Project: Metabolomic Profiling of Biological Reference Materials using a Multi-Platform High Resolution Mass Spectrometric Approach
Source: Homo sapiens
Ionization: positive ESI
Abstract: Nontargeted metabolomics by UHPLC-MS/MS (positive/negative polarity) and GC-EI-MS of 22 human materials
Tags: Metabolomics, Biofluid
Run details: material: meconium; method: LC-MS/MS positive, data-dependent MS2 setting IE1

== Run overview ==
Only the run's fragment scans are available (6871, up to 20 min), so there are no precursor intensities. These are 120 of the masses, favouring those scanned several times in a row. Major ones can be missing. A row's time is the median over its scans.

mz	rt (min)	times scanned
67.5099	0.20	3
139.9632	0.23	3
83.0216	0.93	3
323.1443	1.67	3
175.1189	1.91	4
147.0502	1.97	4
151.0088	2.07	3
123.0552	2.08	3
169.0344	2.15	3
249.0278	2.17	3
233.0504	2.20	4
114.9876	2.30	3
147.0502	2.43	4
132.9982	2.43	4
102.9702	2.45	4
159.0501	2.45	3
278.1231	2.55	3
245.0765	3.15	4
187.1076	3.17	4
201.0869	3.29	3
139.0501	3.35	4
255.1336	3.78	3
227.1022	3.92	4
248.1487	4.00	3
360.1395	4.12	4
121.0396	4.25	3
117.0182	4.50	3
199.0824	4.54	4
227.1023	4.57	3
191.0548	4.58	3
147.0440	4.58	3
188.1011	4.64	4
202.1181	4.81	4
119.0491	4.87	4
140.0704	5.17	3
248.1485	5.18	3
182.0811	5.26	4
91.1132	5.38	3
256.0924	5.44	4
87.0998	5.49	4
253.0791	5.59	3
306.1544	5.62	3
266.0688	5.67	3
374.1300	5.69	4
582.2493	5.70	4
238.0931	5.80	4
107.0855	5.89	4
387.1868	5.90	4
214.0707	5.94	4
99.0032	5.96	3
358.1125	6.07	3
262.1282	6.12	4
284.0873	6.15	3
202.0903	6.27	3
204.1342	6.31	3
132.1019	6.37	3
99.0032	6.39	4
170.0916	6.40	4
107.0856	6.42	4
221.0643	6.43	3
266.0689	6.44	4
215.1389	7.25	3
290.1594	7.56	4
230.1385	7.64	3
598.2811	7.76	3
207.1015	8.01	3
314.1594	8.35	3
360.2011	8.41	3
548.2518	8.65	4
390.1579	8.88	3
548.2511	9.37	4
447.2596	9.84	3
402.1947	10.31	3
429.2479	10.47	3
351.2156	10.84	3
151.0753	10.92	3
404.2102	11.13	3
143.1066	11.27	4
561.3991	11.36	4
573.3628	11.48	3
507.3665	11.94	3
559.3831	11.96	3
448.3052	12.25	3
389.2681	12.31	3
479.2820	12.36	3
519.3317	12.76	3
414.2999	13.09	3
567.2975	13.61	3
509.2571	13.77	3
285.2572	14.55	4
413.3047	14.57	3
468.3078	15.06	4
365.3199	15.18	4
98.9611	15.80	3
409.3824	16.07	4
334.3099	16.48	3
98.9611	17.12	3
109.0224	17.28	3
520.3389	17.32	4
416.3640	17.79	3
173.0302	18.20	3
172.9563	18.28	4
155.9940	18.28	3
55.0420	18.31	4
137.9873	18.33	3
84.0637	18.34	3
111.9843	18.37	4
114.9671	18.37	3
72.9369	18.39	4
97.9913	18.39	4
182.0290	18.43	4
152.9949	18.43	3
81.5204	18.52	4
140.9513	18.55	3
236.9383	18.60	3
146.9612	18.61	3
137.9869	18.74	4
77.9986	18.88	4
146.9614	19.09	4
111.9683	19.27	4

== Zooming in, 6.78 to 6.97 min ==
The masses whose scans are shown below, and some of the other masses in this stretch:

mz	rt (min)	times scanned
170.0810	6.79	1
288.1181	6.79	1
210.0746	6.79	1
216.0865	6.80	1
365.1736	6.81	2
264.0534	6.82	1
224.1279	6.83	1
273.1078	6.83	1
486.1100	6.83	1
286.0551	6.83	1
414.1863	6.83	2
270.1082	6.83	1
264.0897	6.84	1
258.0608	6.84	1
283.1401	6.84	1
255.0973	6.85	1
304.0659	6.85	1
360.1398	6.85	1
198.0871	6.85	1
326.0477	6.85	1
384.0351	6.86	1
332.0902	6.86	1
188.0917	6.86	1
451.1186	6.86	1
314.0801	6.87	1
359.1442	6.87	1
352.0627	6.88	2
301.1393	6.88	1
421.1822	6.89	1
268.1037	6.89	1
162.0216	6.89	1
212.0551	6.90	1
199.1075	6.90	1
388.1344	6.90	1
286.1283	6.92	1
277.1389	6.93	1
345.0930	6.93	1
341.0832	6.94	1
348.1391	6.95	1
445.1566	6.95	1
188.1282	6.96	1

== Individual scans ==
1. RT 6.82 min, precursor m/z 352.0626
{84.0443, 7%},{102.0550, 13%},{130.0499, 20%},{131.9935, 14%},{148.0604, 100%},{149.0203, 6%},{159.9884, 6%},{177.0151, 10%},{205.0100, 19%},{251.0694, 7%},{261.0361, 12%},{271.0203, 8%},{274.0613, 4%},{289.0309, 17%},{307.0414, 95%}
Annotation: C11H18N3O6S2+; most likely C11H17N3O6S2 as [M+H]+. No structure assigned. Likely class: Carboxylic acids and derivatives.
Peak formulas, by exact mass:
  m/z 84.0443 C4H6NO+
  m/z 102.0550 C4H8NO2+
  m/z 130.0499 C5H8NO3+
  m/z 148.0604 C5H10NO4+
  m/z 149.0203 C4H9N2S2+
  m/z 205.0100 C6H9N2O2S2+
  m/z 251.0694 C8H15N2O5S+
  m/z 261.0361 C9H13N2O3S2+ (loss of C2H5NO3)
  m/z 271.0203 C10H11N2O3S2+
  m/z 289.0309 C10H13N2O4S2+ (loss of CH5NO2)
  m/z 307.0414 C10H15N2O5S2+ (loss of CH3NO)

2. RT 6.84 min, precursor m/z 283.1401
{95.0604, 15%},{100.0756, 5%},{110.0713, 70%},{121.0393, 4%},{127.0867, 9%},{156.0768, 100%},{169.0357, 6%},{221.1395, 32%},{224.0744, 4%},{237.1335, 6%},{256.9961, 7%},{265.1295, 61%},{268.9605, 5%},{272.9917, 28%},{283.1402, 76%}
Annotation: C12H19N4O4+; most likely C12H18N4O4 as [M+H]+. No structure assigned. Likely class: Carboxylic acids and derivatives.
Peak formulas, by exact mass:
  m/z 95.0604 C5H7N2+
  m/z 100.0756 C5H10NO+
  m/z 110.0713 C5H8N3+
  m/z 121.0393 C6H5N2O+
  m/z 127.0867 C6H11N2O+
  m/z 156.0768 C6H10N3O2+
  m/z 169.0357 C5H5N4O3+
  m/z 221.1395 C11H17N4O+ (loss of CH2O3)
  m/z 265.1295 C12H17N4O3+ (loss of H2O)
  m/z 283.1402 C12H19N4O4+ precursor

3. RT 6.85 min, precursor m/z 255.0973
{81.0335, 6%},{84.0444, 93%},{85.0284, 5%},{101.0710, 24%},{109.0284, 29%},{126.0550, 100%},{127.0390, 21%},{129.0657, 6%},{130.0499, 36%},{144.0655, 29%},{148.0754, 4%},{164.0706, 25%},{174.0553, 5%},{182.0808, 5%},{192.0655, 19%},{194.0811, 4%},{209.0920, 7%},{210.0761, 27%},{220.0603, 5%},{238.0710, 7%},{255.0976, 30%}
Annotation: Composition C11H15N2O5+; not identified further.
Peak formulas, by exact mass:
  m/z 81.0335 C5H5O+
  m/z 84.0444 C4H6NO+
  m/z 85.0284 C4H5O2+
  m/z 101.0710 C4H9N2O+
  m/z 109.0284 C6H5O2+
  m/z 126.0550 C6H8NO2+
  m/z 127.0390 C6H7O3+
  m/z 129.0657 C5H9N2O2+
  m/z 130.0499 C5H8NO3+
  m/z 144.0655 C6H10NO3+
  m/z 148.0754 C9H10NO+
  m/z 164.0706 C9H10NO2+ (loss of C2H5NO3)
  m/z 174.0553 C10H8NO2+
  m/z 182.0808 C9H12NO3+ (loss of C2H3NO2)
  m/z 192.0655 C10H10NO3+ (loss of CH5NO2)
  m/z 194.0811 C10H12NO3+ (loss of CH3NO2)
  m/z 209.0920 C10H13N2O3+ (loss of CH2O2)
  m/z 210.0761 C10H12NO4+ (loss of CH3NO)
  m/z 220.0603 C11H10NO4+ (loss of H2O + NH3)
  m/z 238.0710 C11H12NO5+ (loss of NH3)
  m/z 255.0976 C11H15N2O5+ precursor

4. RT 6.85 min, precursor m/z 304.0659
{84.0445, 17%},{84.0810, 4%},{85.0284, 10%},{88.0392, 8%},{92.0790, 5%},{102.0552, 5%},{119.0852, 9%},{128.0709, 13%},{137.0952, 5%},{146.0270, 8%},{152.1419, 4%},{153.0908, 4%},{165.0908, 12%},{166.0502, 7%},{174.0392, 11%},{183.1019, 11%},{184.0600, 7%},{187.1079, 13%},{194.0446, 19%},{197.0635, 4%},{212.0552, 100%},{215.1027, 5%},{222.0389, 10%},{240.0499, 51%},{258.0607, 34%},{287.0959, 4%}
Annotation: Composition C11H14NO9+; not identified further.
Peak formulas, by exact mass:
  m/z 84.0445 C4H6NO+
  m/z 84.0810 C5H10N+
  m/z 85.0284 C4H5O2+
  m/z 88.0392 C3H6NO2+
  m/z 102.0552 C4H8NO2+
  m/z 119.0852 C9H11+
  m/z 128.0709 C6H10NO2+
  m/z 153.0908 C9H13O2+
  m/z 166.0502 C8H8NO3+
  m/z 174.0392 C6H8NO5+
  m/z 184.0600 C8H10NO4+
  m/z 194.0446 C9H8NO4+
  m/z 212.0552 C9H10NO5+ (loss of C2H4O4)
  m/z 222.0389 C10H8NO5+
  m/z 240.0499 C10H10NO6+ (loss of CH2O2 + H2O)
  m/z 258.0607 C10H12NO7+ (loss of CH2O2)

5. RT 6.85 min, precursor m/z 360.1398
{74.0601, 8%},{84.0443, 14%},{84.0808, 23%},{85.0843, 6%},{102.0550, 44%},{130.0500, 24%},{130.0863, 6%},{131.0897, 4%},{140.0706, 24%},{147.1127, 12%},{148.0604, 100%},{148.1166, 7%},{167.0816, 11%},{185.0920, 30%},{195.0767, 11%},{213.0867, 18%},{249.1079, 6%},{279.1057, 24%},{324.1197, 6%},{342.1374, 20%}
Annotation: C14H22N3O8+; most likely C14H21N3O8 as [M+H]+. No structure assigned.
Peak formulas, by exact mass:
  m/z 74.0601 C3H8NO+
  m/z 84.0443 C4H6NO+
  m/z 84.0808 C5H10N+
  m/z 102.0550 C4H8NO2+
  m/z 130.0500 C5H8NO3+
  m/z 130.0863 C6H12NO2+
  m/z 140.0706 C7H10NO2+
  m/z 147.1127 C6H15N2O2+
  m/z 148.0604 C5H10NO4+
  m/z 167.0816 C8H11N2O2+
  m/z 185.0920 C8H13N2O3+
  m/z 195.0767 C9H11N2O3+
  m/z 213.0867 C9H13N2O4+
  m/z 249.1079 C9H17N2O6+
  m/z 324.1197 C14H18N3O6+ (loss of 2 H2O)
Possible structures (probability):
  CC(O)C(NC(=O)C1CCC(=O)N1)C(=O)NC(CCC(=O)O)C(=O)O as [M+H]+ (in silico), p=16%
  Glu-Thr-Glu, CC(O)C(NC(=O)C(N)CCC(=O)O)C(=O)NC(CCC(=O)O)C(=O)O as [M+H-H2O]+, p=6%
  none of these, p=78%

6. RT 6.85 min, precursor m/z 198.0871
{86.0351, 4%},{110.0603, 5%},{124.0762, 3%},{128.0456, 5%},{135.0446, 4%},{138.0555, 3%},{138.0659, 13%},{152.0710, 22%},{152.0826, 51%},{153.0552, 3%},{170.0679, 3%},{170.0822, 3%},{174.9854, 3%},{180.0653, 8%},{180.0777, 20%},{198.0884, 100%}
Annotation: C8H12N3O3+; most likely C8H11N3O3 as [M+H]+. No structure assigned.
Peak formulas, by exact mass:
  m/z 110.0603 C6H8NO+ (loss of C2H4N2O2)
  m/z 124.0762 C7H10NO+ (loss of CH2N2O2)
  m/z 128.0456 C4H6N3O2+ (loss of C4H6O)
  m/z 138.0555 C7H8NO2+ (loss of CH4N2O)
  m/z 138.0659 C6H8N3O+ (loss of C2H4O2)
  m/z 152.0826 C7H10N3O+ (loss of CH2O2)
  m/z 198.0884 C8H12N3O3+ precursor
Possible structures for C8H11N3O3 [M+H]+ (probability):
  3-(2-amino-4-methyl-6-oxo-1H-pyrimidin-5-yl)propanoic acid, Cc1nc(N)[nH]c(=O)c1CCC(=O)O, p=43%
  3-(3-methoxy-5-methyl-1,2,4-triazin-6-yl)propanoic acid, COc1nnc(CCC(=O)O)c(C)n1, p=3%
  none of these, p=54%

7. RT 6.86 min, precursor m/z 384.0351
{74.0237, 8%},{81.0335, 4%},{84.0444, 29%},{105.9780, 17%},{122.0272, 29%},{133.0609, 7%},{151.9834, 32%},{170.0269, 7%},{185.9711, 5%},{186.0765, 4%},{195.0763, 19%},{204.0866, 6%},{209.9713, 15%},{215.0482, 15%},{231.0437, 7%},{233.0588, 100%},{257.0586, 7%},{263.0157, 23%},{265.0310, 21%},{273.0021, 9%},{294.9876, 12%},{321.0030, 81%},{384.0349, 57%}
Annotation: Small ions: 84.0444 C4H6NO+, 74.0237 C2H4NO2+. Formula: undetermined. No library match.

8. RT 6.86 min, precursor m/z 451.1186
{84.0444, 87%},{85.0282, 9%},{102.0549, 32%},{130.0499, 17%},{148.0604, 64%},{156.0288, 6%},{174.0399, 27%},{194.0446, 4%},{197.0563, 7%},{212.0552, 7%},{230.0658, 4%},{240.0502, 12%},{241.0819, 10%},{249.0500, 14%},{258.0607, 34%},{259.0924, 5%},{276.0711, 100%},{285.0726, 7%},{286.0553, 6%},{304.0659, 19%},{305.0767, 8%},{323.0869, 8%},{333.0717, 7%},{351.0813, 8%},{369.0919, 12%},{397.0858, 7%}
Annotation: C16H23N2O13+; most likely C16H22N2O13 as [M+H]+. No structure assigned. Likely class: Carboxylic acids and derivatives.
Peak formulas, by exact mass:
  m/z 84.0444 C4H6NO+
  m/z 85.0282 C4H5O2+
  m/z 102.0549 C4H8NO2+
  m/z 130.0499 C5H8NO3+
  m/z 148.0604 C5H10NO4+
  m/z 156.0288 C6H6NO4+
  m/z 174.0399 C6H8NO5+
  m/z 194.0446 C9H8NO4+
  m/z 197.0563 C8H9N2O4+
  m/z 212.0552 C9H10NO5+
  m/z 230.0658 C9H12NO6+
  m/z 240.0502 C10H10NO6+
  m/z 241.0819 C10H13N2O5+
  m/z 258.0607 C10H12NO7+
  m/z 259.0924 C10H15N2O6+
  m/z 276.0711 C10H14NO8+
  m/z 285.0726 C11H13N2O7+
  m/z 286.0553 C11H12NO8+
  m/z 304.0659 C11H14NO9+
  m/z 305.0767 C14H13N2O6+
  m/z 323.0869 C14H15N2O7+
  m/z 333.0717 C15H13N2O7+
  m/z 351.0813 C15H15N2O8+
  m/z 369.0919 C15H17N2O9+
Possible structures for C16H22N2O13 [M+H]+ (probability):
  beta-citryl-Glu-Glu, O=C(O)CCC(NC(=O)C(CCC(=O)O)NC(=O)C(O)(CC(=O)O)CC(=O)O)C(=O)O, p=21%
  O=C(O)CCC(NC(=O)C(CCC(=O)O)NC(=O)CC(O)(CC(=O)O)C(=O)O)C(=O)O (in silico), p=5%
  none of these, p=74%

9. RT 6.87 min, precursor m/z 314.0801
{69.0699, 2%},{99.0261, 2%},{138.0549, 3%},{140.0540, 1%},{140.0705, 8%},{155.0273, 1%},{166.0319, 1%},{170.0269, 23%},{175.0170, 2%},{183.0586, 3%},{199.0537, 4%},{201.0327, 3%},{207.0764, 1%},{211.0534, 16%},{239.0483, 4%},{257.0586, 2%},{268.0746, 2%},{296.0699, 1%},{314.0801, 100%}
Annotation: Composition C12H16N3O5S+; not identified further.
Peak formulas, by exact mass:
  m/z 69.0699 C5H9+
  m/z 99.0261 C5H7S+
  m/z 138.0549 C7H8NO2+
  m/z 140.0705 C7H10NO2+
  m/z 155.0273 C6H7N2OS+
  m/z 166.0319 C8H8NOS+
  m/z 170.0269 C7H8NO2S+
  m/z 175.0170 C5H7N2O3S+
  m/z 183.0586 C8H11N2OS+
  m/z 199.0537 C8H11N2O2S+
  m/z 201.0327 C7H9N2O3S+
  m/z 207.0764 C10H11N2O3+
  m/z 211.0534 C9H11N2O2S+
  m/z 239.0483 C10H11N2O3S+ (loss of C2H5NO2)
  m/z 257.0586 C10H13N2O4S+ (loss of C2H3NO)
  m/z 268.0746 C11H14N3O3S+ (loss of CH2O2)
  m/z 296.0699 C12H14N3O4S+ (loss of H2O)
  m/z 314.0801 C12H16N3O5S+ precursor

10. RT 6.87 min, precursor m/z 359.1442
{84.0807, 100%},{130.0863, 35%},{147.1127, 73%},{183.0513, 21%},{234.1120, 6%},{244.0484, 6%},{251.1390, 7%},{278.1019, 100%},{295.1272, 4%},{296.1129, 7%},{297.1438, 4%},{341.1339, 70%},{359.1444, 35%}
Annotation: C15H23N2O8+; most likely C15H22N2O8 as [M+H]+. No structure assigned.
Peak formulas, by exact mass:
  m/z 84.0807 C5H10N+
  m/z 130.0863 C6H12NO2+
  m/z 147.1127 C6H15N2O2+
  m/z 234.1120 C13H16NO3+
  m/z 251.1390 C13H19N2O3+
  m/z 278.1019 C14H16NO5+
  m/z 296.1129 C14H18NO6+ (loss of CH5NO2)
  m/z 297.1438 C14H21N2O5+ (loss of CH2O3)
  m/z 341.1339 C15H21N2O7+ (loss of H2O)
  m/z 359.1444 C15H23N2O8+ precursor

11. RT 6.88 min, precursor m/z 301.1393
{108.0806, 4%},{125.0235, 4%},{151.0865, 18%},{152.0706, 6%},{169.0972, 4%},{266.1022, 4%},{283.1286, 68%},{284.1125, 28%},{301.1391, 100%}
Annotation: C13H21N2O6+; most likely C13H20N2O6 as [M+H]+. No structure assigned.
Peak formulas, by exact mass:
  m/z 108.0806 C7H10N+
  m/z 125.0235 C6H5O3+
  m/z 151.0865 C8H11N2O+
  m/z 152.0706 C8H10NO2+
  m/z 169.0972 C8H13N2O2+
  m/z 266.1022 C13H16NO5+ (loss of H2O + NH3)
  m/z 283.1286 C13H19N2O5+ (loss of H2O)
  m/z 284.1125 C13H18NO6+ (loss of NH3)
  m/z 301.1391 C13H21N2O6+ precursor

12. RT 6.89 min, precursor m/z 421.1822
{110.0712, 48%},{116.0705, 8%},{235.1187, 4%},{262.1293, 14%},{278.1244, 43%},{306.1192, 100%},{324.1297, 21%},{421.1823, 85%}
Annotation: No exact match. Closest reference: Pglu-his-pro, O=C1CCC(C(=O)NC(Cc2cnc[nH]2)C(=O)N2CCCC2C(=O)O)N1 ([M+H]+ 364.1615), shifted by +57.0215 (+C2H3NO). Ion C18H25N6O6+, neutral C18H24N6O6. Treat the relationship as a lead only.
Peak formulas, by exact mass:
  m/z 110.0712 C5H8N3+
  m/z 116.0705 C5H10NO2+
  m/z 235.1187 C11H15N4O2+
  m/z 278.1244 C12H16N5O3+
  m/z 306.1192 C13H16N5O4+
  m/z 324.1297 C13H18N5O5+ (loss of C5H7NO)
  m/z 421.1823 C18H25N6O6+ precursor

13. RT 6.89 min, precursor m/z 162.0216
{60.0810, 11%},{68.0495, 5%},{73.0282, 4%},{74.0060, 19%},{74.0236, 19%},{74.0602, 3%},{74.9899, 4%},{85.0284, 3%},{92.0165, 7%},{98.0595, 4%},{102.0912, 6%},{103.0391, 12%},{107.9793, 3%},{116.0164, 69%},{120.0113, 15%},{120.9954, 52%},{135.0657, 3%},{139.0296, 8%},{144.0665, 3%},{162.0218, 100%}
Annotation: Composition C5H8NO3S+; not identified further. Likely class: Carboxylic acids and derivatives.
Peak formulas, by exact mass:
  m/z 68.0495 C4H6N+ (loss of CH2O3S)
  m/z 73.0282 C3H5O2+ (loss of C2H3NOS)
  m/z 74.0060 C2H4NS+ (loss of C3H4O3)
  m/z 74.0236 C2H4NO2+ (loss of C3H4OS)
  m/z 74.0602 C3H8NO+ (loss of C2O2S)
  m/z 74.9899 C2H3OS+ (loss of C3H5NO2)
  m/z 85.0284 C4H5O2+ (loss of CH3NOS)
  m/z 92.0165 C2H6NOS+ (loss of C3H2O2)
  m/z 98.0595 C5H8NO+ (loss of O2S)
  m/z 103.0391 C4H7O3+ (loss of CHNS)
  m/z 116.0164 C4H6NOS+ (loss of CH2O2)
  m/z 120.0113 C3H6NO2S+ (loss of C2H2O)
  m/z 120.9954 C3H5O3S+ (loss of C2H3N)
  m/z 162.0218 C5H8NO3S+ precursor

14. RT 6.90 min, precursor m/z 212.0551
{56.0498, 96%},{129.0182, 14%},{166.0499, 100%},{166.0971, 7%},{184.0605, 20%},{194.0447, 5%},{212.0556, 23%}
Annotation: Composition C9H10NO5+; not identified further.
Peak formulas, by exact mass:
  m/z 56.0498 C3H6N+
  m/z 129.0182 C5H5O4+ (loss of C4H5NO)
  m/z 166.0499 C8H8NO3+ (loss of CH2O2)
  m/z 184.0605 C8H10NO4+ (loss of CO)
  m/z 194.0447 C9H8NO4+ (loss of H2O)
  m/z 212.0556 C9H10NO5+ precursor

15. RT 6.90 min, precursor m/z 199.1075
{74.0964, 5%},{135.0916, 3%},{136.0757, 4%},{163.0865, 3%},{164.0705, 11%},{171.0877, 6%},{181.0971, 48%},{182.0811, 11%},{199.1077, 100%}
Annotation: C9H15N2O3+; most likely C9H14N2O3 as [M+H]+. No structure assigned.
Peak formulas, by exact mass:
  m/z 74.0964 C4H12N+
  m/z 135.0916 C8H11N2+ (loss of CH2O2 + H2O)
  m/z 136.0757 C8H10NO+ (loss of CH5NO2)
  m/z 163.0865 C9H11N2O+ (loss of 2 H2O)
  m/z 164.0705 C9H10NO2+ (loss of H2O + NH3)
  m/z 181.0971 C9H13N2O2+ (loss of H2O)
  m/z 182.0811 C9H12NO3+ (loss of NH3)
  m/z 199.1077 C9H15N2O3+ precursor
Possible structures for C9H14N2O3 [M+H]+ (probability):
  NC1CCCN2C(=O)C(C(=O)O)CC12, p=9%
  O=C1CC(O)C(CC2CCNC2=O)N1, p=6%
  none of these, p=85%

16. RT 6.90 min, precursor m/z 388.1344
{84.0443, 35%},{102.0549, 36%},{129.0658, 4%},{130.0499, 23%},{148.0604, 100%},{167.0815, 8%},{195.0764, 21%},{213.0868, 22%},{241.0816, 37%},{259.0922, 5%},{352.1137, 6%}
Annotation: C15H22N3O9+; most likely C15H21N3O9 as [M+H]+. No structure assigned.
Peak formulas, by exact mass:
  m/z 84.0443 C4H6NO+
  m/z 102.0549 C4H8NO2+
  m/z 129.0658 C5H9N2O2+
  m/z 130.0499 C5H8NO3+
  m/z 148.0604 C5H10NO4+
  m/z 167.0815 C8H11N2O2+
  m/z 195.0764 C9H11N2O3+
  m/z 213.0868 C9H13N2O4+
  m/z 241.0816 C10H13N2O5+
  m/z 259.0922 C10H15N2O6+
  m/z 352.1137 C15H18N3O7+ (loss of 2 H2O)
Possible structures (probability):
  O=C(O)CCC(NC(=O)C(CCC(=O)O)NC(=O)C1CCC(=O)N1)C(=O)O as [M+H]+ (in silico), p=15%
  H-Glu-Glu-Glu-OH, NC(CCC(=O)O)C(=O)NC(CCC(=O)O)C(=O)NC(CCC(=O)O)C(=O)O as [M+H-H2O]+, p=11%
  none of these, p=74%

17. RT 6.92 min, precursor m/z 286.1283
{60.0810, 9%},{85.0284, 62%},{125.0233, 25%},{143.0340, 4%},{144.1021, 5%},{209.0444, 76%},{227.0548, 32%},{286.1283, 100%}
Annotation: Composition C13H20NO6+; not identified further.
Peak formulas, by exact mass:
  m/z 60.0810 C3H10N+
  m/z 85.0284 C4H5O2+
  m/z 125.0233 C6H5O3+
  m/z 143.0340 C6H7O4+
  m/z 144.1021 C7H14NO2+
  m/z 209.0444 C10H9O5+
  m/z 227.0548 C10H11O6+ (loss of C3H9N)
  m/z 286.1283 C13H20NO6+ precursor

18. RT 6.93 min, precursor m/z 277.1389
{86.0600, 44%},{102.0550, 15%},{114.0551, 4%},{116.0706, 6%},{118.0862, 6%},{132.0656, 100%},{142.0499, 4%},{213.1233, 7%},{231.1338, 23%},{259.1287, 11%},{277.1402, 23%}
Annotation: C11H21N2O6+; most likely C11H20N2O6 as [M+H]+. No structure assigned.
Peak formulas, by exact mass:
  m/z 86.0600 C4H8NO+
  m/z 102.0550 C4H8NO2+
  m/z 114.0551 C5H8NO2+
  m/z 116.0706 C5H10NO2+
  m/z 118.0862 C5H12NO2+
  m/z 132.0656 C5H10NO3+
  m/z 142.0499 C6H8NO3+
  m/z 213.1233 C10H17N2O3+ (loss of CH2O2 + H2O)
  m/z 231.1338 C10H19N2O4+ (loss of CH2O2)
  m/z 259.1287 C11H19N2O5+ (loss of H2O)
  m/z 277.1402 C11H21N2O6+ precursor

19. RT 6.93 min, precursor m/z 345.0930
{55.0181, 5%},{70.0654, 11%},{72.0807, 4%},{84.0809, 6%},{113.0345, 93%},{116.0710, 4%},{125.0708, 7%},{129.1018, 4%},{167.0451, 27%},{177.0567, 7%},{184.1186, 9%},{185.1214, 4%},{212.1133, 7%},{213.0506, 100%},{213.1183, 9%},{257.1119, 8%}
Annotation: Best ion formula, uncertain: C13H17N2O9+.
Peak formulas, by exact mass:
  m/z 55.0181 C3H3O+
  m/z 70.0654 C4H8N+
  m/z 72.0807 C4H10N+
  m/z 84.0809 C5H10N+
  m/z 113.0345 C4H5N2O2+
  m/z 116.0710 C5H10NO2+
  m/z 125.0708 C6H9N2O+
  m/z 129.1018 C6H13N2O+
  m/z 167.0451 C7H7N2O3+
  m/z 213.0506 C8H9N2O5+

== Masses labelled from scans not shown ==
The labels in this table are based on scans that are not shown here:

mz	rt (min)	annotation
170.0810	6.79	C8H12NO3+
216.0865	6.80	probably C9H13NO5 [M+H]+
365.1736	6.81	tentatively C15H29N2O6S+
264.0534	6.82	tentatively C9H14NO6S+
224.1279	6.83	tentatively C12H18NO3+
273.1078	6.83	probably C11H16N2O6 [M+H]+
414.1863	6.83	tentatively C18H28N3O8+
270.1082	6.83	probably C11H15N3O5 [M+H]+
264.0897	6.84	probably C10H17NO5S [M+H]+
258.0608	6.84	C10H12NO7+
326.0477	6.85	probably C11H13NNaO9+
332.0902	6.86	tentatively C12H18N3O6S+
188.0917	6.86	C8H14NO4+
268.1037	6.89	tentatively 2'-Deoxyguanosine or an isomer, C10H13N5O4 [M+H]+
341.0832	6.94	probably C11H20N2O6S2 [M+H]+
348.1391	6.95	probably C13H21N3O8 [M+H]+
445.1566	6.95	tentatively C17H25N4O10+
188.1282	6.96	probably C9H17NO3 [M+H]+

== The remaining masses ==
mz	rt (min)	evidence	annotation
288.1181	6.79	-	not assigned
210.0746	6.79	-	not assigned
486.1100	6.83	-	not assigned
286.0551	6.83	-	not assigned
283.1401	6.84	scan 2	probably C12H18N4O4 [M+H]+
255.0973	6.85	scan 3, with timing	probably [M+H-H2O]+ of the molecule that gives 273.1078 (C11H16N2O6)
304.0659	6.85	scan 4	C11H14NO9+
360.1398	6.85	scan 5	probably C14H21N3O8 [M+H]+
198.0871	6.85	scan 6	probably C8H11N3O3 [M+H]+
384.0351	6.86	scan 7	not assigned
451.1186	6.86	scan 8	probably C16H22N2O13 [M+H]+
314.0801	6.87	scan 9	C12H16N3O5S+
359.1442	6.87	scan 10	probably C15H22N2O8 [M+H]+
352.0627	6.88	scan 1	probably C11H17N3O6S2 [M+H]+
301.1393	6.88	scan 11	probably C13H20N2O6 [M+H]+
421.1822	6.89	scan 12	probably C18H24N6O6 [M+H]+
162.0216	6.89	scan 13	C5H8NO3S+
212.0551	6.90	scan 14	C9H10NO5+
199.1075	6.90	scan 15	probably C9H14N2O3 [M+H]+
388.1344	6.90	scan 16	probably C15H21N3O9 [M+H]+
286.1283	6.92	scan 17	C13H20NO6+
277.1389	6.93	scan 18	probably C11H20N2O6 [M+H]+
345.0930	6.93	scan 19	tentatively C13H17N2O9+

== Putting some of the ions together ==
- At 6.83 min, 2 masses probably come from one molecule, C11H16N2O6: 273.1078 [M+H]+ and 255.0973 [M+H-H2O]+.